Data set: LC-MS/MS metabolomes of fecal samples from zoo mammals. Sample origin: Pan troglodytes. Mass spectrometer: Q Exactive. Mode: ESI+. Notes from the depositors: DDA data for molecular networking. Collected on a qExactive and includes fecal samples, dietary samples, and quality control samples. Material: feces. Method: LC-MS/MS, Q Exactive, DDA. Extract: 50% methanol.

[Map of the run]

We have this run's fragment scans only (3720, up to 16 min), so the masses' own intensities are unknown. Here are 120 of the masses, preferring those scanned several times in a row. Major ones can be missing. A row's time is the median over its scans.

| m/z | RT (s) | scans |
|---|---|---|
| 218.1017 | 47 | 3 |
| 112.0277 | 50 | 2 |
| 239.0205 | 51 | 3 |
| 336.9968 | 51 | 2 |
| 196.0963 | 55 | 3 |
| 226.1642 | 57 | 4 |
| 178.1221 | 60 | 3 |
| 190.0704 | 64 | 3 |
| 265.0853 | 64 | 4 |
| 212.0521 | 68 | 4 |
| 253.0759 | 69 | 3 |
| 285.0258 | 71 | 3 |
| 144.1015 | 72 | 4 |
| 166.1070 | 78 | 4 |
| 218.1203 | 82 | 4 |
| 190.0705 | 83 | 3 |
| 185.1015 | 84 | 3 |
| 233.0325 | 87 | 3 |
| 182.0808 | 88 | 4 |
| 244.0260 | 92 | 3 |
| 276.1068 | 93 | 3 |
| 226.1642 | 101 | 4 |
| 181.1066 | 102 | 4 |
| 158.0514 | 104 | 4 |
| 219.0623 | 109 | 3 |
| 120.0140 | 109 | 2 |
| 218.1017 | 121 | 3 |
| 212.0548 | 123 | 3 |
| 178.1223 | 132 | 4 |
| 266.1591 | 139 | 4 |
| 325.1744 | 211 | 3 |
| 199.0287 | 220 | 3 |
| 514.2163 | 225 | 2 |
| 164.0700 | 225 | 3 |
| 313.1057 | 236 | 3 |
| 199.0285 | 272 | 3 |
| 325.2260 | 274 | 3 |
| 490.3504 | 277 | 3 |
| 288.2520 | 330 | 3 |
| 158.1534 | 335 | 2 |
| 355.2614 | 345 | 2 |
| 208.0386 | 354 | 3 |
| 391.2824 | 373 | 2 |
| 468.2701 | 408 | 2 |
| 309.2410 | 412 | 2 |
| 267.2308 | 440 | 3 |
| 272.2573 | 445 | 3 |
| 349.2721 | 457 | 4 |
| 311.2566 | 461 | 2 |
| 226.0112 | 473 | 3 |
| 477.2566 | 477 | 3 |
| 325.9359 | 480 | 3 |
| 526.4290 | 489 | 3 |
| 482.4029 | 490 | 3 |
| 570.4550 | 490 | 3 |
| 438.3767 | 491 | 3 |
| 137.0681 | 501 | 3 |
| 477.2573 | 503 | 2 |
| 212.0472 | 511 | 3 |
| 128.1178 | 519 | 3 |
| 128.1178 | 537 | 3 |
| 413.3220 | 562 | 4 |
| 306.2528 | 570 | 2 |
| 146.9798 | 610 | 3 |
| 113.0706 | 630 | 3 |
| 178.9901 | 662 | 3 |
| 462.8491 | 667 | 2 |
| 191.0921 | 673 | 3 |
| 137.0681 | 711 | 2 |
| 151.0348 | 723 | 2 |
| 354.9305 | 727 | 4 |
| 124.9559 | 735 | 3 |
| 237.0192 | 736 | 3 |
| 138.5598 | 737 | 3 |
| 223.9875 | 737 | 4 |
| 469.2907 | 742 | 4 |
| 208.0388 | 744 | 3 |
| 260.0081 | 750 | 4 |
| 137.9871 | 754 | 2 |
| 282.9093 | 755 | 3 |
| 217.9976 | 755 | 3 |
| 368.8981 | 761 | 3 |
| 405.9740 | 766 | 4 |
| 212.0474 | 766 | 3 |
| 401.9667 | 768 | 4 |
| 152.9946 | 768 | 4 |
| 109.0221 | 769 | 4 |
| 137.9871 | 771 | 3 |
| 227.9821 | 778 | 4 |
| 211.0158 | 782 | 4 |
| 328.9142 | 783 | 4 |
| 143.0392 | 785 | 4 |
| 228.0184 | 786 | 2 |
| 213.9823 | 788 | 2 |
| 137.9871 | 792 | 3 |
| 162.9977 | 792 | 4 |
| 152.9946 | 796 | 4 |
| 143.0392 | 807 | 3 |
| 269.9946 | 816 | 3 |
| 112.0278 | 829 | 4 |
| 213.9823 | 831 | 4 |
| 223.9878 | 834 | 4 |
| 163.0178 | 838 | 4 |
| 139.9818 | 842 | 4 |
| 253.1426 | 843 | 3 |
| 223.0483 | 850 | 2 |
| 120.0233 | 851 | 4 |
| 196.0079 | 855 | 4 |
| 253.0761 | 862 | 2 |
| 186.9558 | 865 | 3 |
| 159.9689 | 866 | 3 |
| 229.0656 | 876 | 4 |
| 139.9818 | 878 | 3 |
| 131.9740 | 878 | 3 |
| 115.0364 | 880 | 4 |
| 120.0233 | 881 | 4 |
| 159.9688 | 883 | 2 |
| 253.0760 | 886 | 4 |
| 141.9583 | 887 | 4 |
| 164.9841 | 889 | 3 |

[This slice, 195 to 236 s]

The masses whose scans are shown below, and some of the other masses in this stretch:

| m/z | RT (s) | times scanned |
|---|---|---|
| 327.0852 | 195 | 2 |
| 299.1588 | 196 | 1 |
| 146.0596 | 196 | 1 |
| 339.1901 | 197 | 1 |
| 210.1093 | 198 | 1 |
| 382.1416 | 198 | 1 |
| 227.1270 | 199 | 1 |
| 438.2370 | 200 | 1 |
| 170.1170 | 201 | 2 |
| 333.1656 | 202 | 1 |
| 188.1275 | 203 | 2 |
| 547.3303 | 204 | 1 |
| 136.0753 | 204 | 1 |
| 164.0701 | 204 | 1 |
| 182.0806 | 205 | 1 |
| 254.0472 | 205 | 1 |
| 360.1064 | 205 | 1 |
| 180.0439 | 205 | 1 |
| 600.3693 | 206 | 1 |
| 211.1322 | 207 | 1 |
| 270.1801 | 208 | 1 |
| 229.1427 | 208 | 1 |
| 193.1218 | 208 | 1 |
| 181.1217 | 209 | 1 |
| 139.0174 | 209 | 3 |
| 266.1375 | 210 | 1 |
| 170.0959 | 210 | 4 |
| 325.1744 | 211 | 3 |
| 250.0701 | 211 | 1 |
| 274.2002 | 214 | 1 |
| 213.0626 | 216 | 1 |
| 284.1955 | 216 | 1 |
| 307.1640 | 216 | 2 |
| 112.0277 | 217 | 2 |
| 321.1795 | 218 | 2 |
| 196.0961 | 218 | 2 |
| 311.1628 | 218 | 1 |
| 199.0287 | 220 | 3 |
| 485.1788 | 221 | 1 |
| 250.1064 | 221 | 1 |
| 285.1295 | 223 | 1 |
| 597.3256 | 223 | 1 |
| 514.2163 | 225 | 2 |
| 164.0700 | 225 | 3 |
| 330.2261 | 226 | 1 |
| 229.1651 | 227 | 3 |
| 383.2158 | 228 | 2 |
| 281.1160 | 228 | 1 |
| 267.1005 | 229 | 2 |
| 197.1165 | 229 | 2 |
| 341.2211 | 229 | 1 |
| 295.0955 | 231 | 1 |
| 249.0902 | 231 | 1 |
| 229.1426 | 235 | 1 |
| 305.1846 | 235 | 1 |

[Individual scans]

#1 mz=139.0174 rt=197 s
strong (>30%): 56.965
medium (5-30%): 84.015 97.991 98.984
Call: Probably not a sample metabolite as such: calcium adduct ion, CaC4H7N2O+. Confidence 0.92.

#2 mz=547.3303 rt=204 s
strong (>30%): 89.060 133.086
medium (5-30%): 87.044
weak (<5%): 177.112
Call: Likely dodecaethylene glycol, OCCOCCOCCOCCOCCOCCOCCOCCOCCOCCOCCOCCO (C24H50O13, [M+H]+). Confidence 0.84. Class: Organooxygen compounds.
Assigned peaks: m/z 87.044 C4H7O2+; m/z 89.060 C4H9O2+ (*CCOCCO); m/z 133.086 C6H13O3+ (*CCOCCOCCO); m/z 177.112 C8H17O4+ (*CCOCCOCCOCCO)
Structure candidates for C24H50O13 [M+H]+, most likely first: dodecaethylene glycol, OCCOCCOCCOCCOCCOCCOCCOCCOCCOCCOCCOCCO, p=84%; not listed, p=16%

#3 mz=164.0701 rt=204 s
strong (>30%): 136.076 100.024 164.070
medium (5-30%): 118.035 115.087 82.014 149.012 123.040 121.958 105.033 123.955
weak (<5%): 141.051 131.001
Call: Ion formula C9H10NO2+; adduct and structure open. This ion alone may not settle the call. Some main peaks are unassigned, so the spectrum may be mixed.

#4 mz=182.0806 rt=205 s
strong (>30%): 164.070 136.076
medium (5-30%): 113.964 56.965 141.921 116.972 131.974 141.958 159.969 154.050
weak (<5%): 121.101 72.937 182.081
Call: Tentative composition C9H12NO3+. Confidence 0.89.
Assigned peaks: m/z 136.076 C8H10NO+; m/z 154.050 C7H8NO3+; m/z 164.070 C9H10NO2+; m/z 182.081 C9H12NO3+ precursor

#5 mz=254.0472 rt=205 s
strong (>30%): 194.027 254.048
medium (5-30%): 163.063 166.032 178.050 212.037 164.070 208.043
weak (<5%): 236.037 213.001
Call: Likely formula C11H11NO4S ([M+H]+, ion C11H12NO4S+). Confidence 0.82.
Assigned peaks: m/z 163.063 C9H9NO2+•; m/z 164.070 C9H10NO2+; m/z 166.032 C8H8NOS+; m/z 178.050 C9H8NO3+; m/z 194.027 C9H8NO2S+; m/z 208.043 C10H10NO2S+; m/z 212.037 C9H10NO3S+; m/z 236.037 C11H10NO3S+; m/z 254.048 C11H12NO4S+ precursor

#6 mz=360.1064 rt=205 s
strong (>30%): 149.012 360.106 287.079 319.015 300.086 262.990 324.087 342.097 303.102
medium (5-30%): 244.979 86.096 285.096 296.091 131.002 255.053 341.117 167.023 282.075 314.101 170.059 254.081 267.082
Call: Tentative composition C18H18NO7+.

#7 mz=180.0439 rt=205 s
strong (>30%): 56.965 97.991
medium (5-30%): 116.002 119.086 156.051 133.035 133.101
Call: Probably not a sample metabolite as such: calcium adduct ion, CaC6H10N3O+. Confidence 0.94.

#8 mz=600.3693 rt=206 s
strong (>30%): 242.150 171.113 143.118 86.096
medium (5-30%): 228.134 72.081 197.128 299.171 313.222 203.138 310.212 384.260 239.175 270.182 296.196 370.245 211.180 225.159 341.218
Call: Likely formula C27H49N7O8 ([M+H]+, ion C27H50N7O8+). Confidence 0.92.
Assigned peaks: m/z 72.081 C4H10N+; m/z 86.096 C5H12N+; m/z 143.118 C7H15N2O+; m/z 171.113 C8H15N2O2+; m/z 197.128 C10H17N2O2+; m/z 203.138 C9H19N2O3+; m/z 211.180 C12H23N2O+; m/z 225.159 C12H21N2O2+; m/z 228.134 C10H18N3O3+; m/z 239.175 C13H23N2O2+; m/z 242.150 C11H20N3O3+; m/z 270.182 C13H24N3O3+; m/z 296.196 C15H26N3O3+; m/z 299.171 C13H23N4O4+; m/z 310.212 C16H28N3O3+; m/z 313.222 C13H27N7O2+•; m/z 341.218 C16H29N4O4+; m/z 370.245 C17H32N5O4+

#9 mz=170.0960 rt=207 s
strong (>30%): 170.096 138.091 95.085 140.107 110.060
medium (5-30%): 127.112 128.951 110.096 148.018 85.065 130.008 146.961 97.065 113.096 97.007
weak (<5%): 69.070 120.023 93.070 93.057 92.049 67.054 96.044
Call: Tentative composition C12H12N+. This scan alone may not settle the call. Some main peaks are unassigned, so the spectrum may be mixed.

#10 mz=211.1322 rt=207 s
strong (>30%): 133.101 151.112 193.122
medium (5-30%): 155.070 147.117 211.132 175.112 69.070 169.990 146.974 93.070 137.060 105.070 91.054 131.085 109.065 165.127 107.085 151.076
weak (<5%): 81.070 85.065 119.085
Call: C12H18O3, seen as [M+H]+. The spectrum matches Jasmonic acid, CCC=CCC1C(=O)CCC1CC(=O)O (MSI level 2). Class: Lipids and lipid-like molecules / Fatty Acyls.
Assigned peaks: m/z 69.070 C5H9+ (*CC=CCC); m/z 81.070 C6H9+; m/z 85.065 C5H9O+; m/z 91.054 C7H7+; m/z 93.070 C7H9+; m/z 105.070 C8H9+; m/z 107.085 C8H11+; m/z 109.065 C7H9O+; m/z 119.085 C9H11+; m/z 131.085 C10H11+; m/z 133.101 C10H13+; m/z 137.060 C8H9O2+; m/z 147.117 C11H15+; m/z 151.076 C9H11O2+; m/z 151.112 C10H15O+ (*C1CCC(=O)C1CC=CCC); m/z 155.070 C8H11O3+ (*CC1C(=O)CCC1CC(=O)O); m/z 165.127 C11H17O+; m/z 175.112 C12H15O+; m/z 193.122 C12H17O2+; m/z 211.132 C12H19O3+ precursor

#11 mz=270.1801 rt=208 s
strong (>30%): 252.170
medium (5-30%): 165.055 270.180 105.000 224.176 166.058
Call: Likely formula C13H23N3O3 ([M+H]+, ion C13H24N3O3+). Confidence 0.81.
Assigned peaks: m/z 224.176 C12H22N3O+; m/z 252.170 C13H22N3O2+; m/z 270.180 C13H24N3O3+ precursor

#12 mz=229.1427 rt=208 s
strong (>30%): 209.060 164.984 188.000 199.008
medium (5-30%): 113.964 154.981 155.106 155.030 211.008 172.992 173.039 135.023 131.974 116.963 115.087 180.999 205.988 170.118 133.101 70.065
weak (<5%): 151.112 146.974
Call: Ion formula C12H21O4+; adduct and structure open. This ion alone may not settle the call. Some main peaks are unassigned, so the spectrum may be mixed.

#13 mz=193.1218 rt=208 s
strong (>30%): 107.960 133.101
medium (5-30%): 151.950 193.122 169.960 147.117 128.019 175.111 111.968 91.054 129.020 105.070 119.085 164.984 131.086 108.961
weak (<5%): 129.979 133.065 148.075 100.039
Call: Elutes with scan 10, and together they fit one molecule, C12H18O3, as [M+H]+ there and [M+H-H2O]+ here. That would make the ion C12H17O2+.

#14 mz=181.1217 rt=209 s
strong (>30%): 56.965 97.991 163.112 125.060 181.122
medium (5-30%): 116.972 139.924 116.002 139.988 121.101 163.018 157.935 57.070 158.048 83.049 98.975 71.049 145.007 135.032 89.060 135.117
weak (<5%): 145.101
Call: Ion formula C11H17O2+; adduct and structure open. Some main peaks are unassigned, so the spectrum may be mixed.

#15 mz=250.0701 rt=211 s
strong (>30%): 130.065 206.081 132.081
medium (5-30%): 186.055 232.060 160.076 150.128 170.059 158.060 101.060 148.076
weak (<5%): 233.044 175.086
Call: Likely formula C12H11NO5 ([M+H]+, ion C12H12NO5+). Confidence 0.98. Class: Indoles and derivatives.
Assigned peaks: m/z 130.065 C9H8N+; m/z 132.081 C9H10N+; m/z 148.076 C9H10NO+; m/z 158.060 C10H8NO+; m/z 160.076 C10H10NO+; m/z 170.059 C11H8NO+; m/z 186.055 C11H8NO2+; m/z 206.081 C11H12NO3+; m/z 232.060 C12H10NO4+; m/z 233.044 C12H9O5+
Structure candidates for C12H11NO5 [M+H]+, most likely first: 2-hydroxy-2-(1H-indol-3-ylmethyl)propanedioic acid, O=C(O)C(O)(Cc1c[nH]c2ccccc12)C(=O)O, p=45%; 3-(3-formyl-1H-indol-4-yl)-2,3-dihydroxypropanoic acid, O=Cc1c[nH]c2cccc(C(O)C(O)C(=O)O)c12, p=8%; 2-hydroxy-3-(1H-indol-2-yl)butanedioic acid, O=C(O)C(O)C(C(=O)O)c1cc2ccccc2[nH]1, p=4%; not listed, p=43%

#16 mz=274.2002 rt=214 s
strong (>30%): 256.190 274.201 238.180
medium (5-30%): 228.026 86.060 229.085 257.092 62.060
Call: Likely formula C14H27NO4 ([M+H]+, ion C14H28NO4+). Confidence 0.91.
Assigned peaks: m/z 62.060 C2H8NO+; m/z 86.060 C4H8NO+; m/z 238.180 C14H24NO2+; m/z 256.190 C14H26NO3+; m/z 274.201 C14H28NO4+ precursor

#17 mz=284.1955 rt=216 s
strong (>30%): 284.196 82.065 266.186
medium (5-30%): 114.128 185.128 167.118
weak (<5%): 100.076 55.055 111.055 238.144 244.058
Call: Tentative composition C14H26N3O3+. Confidence 0.66.
Assigned peaks: m/z 55.055 C4H7+; m/z 82.065 C5H8N+; m/z 100.076 C5H10NO+; m/z 111.055 C5H7N2O+; m/z 114.128 C7H16N+; m/z 167.118 C9H15N2O+; m/z 185.128 C9H17N2O2+; m/z 238.144 C13H20NO3+; m/z 266.186 C14H24N3O2+; m/z 284.196 C14H26N3O3+ precursor

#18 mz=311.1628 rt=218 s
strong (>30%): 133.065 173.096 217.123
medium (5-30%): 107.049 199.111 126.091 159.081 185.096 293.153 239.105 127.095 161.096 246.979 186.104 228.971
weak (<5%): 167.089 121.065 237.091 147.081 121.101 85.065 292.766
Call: Ion formula C20H23O3+; adduct and structure open. Confidence 1.00.
Assigned peaks: m/z 85.065 C5H9O+; m/z 107.049 C7H7O+; m/z 121.065 C8H9O+; m/z 121.101 C9H13+; m/z 133.065 C9H9O+; m/z 147.081 C10H11O+; m/z 159.081 C11H11O+; m/z 161.096 C11H13O+; m/z 173.096 C12H13O+; m/z 185.096 C13H13O+; m/z 199.111 C14H15O+; m/z 217.123 C14H17O2+; m/z 237.091 C16H13O2+; m/z 293.153 C20H21O2+

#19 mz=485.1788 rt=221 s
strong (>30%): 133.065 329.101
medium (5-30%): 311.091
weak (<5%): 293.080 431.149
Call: Formula only (level 4): ion C26H29O9+; adduct uncertain.
Assigned peaks: m/z 133.065 C9H9O+; m/z 293.080 C18H13O4+; m/z 311.091 C18H15O5+; m/z 329.101 C18H17O6+; m/z 431.149 C26H23O6+

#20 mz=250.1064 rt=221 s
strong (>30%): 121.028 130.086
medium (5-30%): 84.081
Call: Likely formula C13H15NO4 ([M+H]+, ion C13H16NO4+). Confidence 0.98.
Assigned peaks: m/z 84.081 C5H10N+; m/z 121.028 C7H5O2+; m/z 130.086 C6H12NO2+
Structure candidates for C13H15NO4 [M+H]+, most likely first: 1-(4-hydroxybenzoyl)piperidine-2-carboxylic acid, O=C(O)C1CCCCN1C(=O)c1ccc(O)cc1, p=12%; 1-(4-hydroxybenzoyl)-2-methylpyrrolidine-2-carboxylic acid, CC1(C(=O)O)CCCN1C(=O)c1ccc(O)cc1, p=5%; not listed, p=83%

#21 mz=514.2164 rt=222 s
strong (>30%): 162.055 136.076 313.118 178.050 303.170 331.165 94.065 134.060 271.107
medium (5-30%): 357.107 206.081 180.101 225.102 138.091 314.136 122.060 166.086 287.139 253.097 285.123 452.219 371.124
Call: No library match. Candidate ion formulas, none certain: C26H32N3O8+ 0.37. By mass alone: 138.091 C8H12NO+, 136.076 C8H10NO+, 122.060 C7H8NO+, 94.065 C6H8N+.

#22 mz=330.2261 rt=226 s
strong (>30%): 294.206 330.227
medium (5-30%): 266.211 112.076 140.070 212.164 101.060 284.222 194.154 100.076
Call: Likely formula C17H31NO5 ([M+H]+, ion C17H32NO5+). Confidence 0.84. Class: Fatty Acyls.
Assigned peaks: m/z 100.076 C5H10NO+; m/z 101.060 C5H9O2+; m/z 112.076 C6H10NO+; m/z 140.070 C7H10NO2+; m/z 194.154 C12H20NO+; m/z 212.164 C12H22NO2+; m/z 266.211 C16H28NO2+; m/z 284.222 C16H30NO3+; m/z 294.206 C17H28NO3+; m/z 330.227 C17H32NO5+ precursor

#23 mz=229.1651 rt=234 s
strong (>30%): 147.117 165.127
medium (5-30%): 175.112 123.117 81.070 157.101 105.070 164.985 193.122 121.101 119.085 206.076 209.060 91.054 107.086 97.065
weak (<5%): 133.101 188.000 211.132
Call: Ion formula C10H21N4O2+; adduct and structure open. This scan alone may not settle the call.

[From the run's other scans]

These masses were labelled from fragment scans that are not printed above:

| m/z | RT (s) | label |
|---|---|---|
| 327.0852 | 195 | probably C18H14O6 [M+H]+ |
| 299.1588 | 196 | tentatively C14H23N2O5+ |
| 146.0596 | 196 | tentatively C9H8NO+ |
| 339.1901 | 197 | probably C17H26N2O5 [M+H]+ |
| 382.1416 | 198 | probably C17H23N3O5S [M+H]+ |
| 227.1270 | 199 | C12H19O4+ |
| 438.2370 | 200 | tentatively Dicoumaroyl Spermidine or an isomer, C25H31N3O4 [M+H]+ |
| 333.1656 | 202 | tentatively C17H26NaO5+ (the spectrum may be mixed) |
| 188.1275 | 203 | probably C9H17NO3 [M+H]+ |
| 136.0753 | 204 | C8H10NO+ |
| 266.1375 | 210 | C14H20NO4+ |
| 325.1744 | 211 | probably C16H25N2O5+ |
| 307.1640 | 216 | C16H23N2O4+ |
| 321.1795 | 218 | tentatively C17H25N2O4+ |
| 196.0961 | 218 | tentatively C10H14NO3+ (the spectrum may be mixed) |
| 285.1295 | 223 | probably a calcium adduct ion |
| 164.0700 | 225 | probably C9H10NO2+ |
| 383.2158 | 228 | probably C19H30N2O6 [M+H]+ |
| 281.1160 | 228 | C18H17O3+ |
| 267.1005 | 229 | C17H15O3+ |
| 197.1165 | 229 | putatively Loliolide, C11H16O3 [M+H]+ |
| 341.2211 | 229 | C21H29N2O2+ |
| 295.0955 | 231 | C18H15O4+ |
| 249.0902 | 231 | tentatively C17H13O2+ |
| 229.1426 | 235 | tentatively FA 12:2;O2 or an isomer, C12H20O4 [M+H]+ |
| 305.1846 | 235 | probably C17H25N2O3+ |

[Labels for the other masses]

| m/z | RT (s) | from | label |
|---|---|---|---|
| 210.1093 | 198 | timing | probably [M+Na]+ of the molecule that gives 188.1275 (C9H17NO3) |
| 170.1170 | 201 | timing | probably [M+H-H2O]+ of the molecule that gives 188.1275 (C9H17NO3) |
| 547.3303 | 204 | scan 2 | likely dodecaethylene glycol, C24H50O13 [M+H]+, usually a lab contaminant |
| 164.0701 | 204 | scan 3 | probably C9H10NO2+ (the spectrum may be mixed) |
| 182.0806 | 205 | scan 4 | tentatively C9H12NO3+ |
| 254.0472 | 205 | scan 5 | probably C11H11NO4S [M+H]+ |
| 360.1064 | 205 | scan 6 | tentatively C18H18NO7+ |
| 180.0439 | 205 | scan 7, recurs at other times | probably a calcium adduct ion (perhaps background, or a peak's tail) |
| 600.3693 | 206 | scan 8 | probably C27H49N7O8 [M+H]+ |
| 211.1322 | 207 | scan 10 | putatively Jasmonic acid, C12H18O3 [M+H]+ |
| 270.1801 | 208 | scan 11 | probably C13H23N3O3 [M+H]+ |
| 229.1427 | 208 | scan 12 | probably C12H21O4+ (the spectrum may be mixed) |
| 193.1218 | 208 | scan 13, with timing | probably [M+H-H2O]+ of the molecule that gives 211.1322 (putatively Jasmonic acid) |
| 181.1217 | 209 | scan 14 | probably C11H17O2+ (the spectrum may be mixed) |
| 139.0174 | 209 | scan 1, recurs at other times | probably a calcium adduct ion (perhaps background, or a peak's tail) |
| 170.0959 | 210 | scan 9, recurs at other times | tentatively C12H12N+ (the spectrum may be mixed) (perhaps background, or a peak's tail) |
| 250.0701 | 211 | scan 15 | probably C12H11NO5 [M+H]+ |
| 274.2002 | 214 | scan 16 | probably C14H27NO4 [M+H]+ |
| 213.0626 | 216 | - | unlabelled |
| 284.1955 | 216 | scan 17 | tentatively C14H26N3O3+ |
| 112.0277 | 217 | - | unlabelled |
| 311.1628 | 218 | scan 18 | C20H23O3+ |
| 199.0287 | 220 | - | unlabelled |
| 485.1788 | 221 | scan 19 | C26H29O9+ |
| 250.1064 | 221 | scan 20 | probably C13H15NO4 [M+H]+ |
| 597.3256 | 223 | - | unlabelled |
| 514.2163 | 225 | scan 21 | unlabelled |
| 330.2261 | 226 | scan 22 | probably C17H31NO5 [M+H]+ |
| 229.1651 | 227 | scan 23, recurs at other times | probably C10H21N4O2+ (perhaps background, or a peak's tail) |

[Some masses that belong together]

- At 203 s, 3 masses probably come from one molecule, C9H17NO3: 188.1275 [M+H]+, 210.1093 [M+Na]+ and 170.1170 [M+H-H2O]+.
- At 207 s, 2 masses probably come from one molecule, putatively Jasmonic acid (C12H18O3): 211.1322 [M+H]+ and 193.1218 [M+H-H2O]+.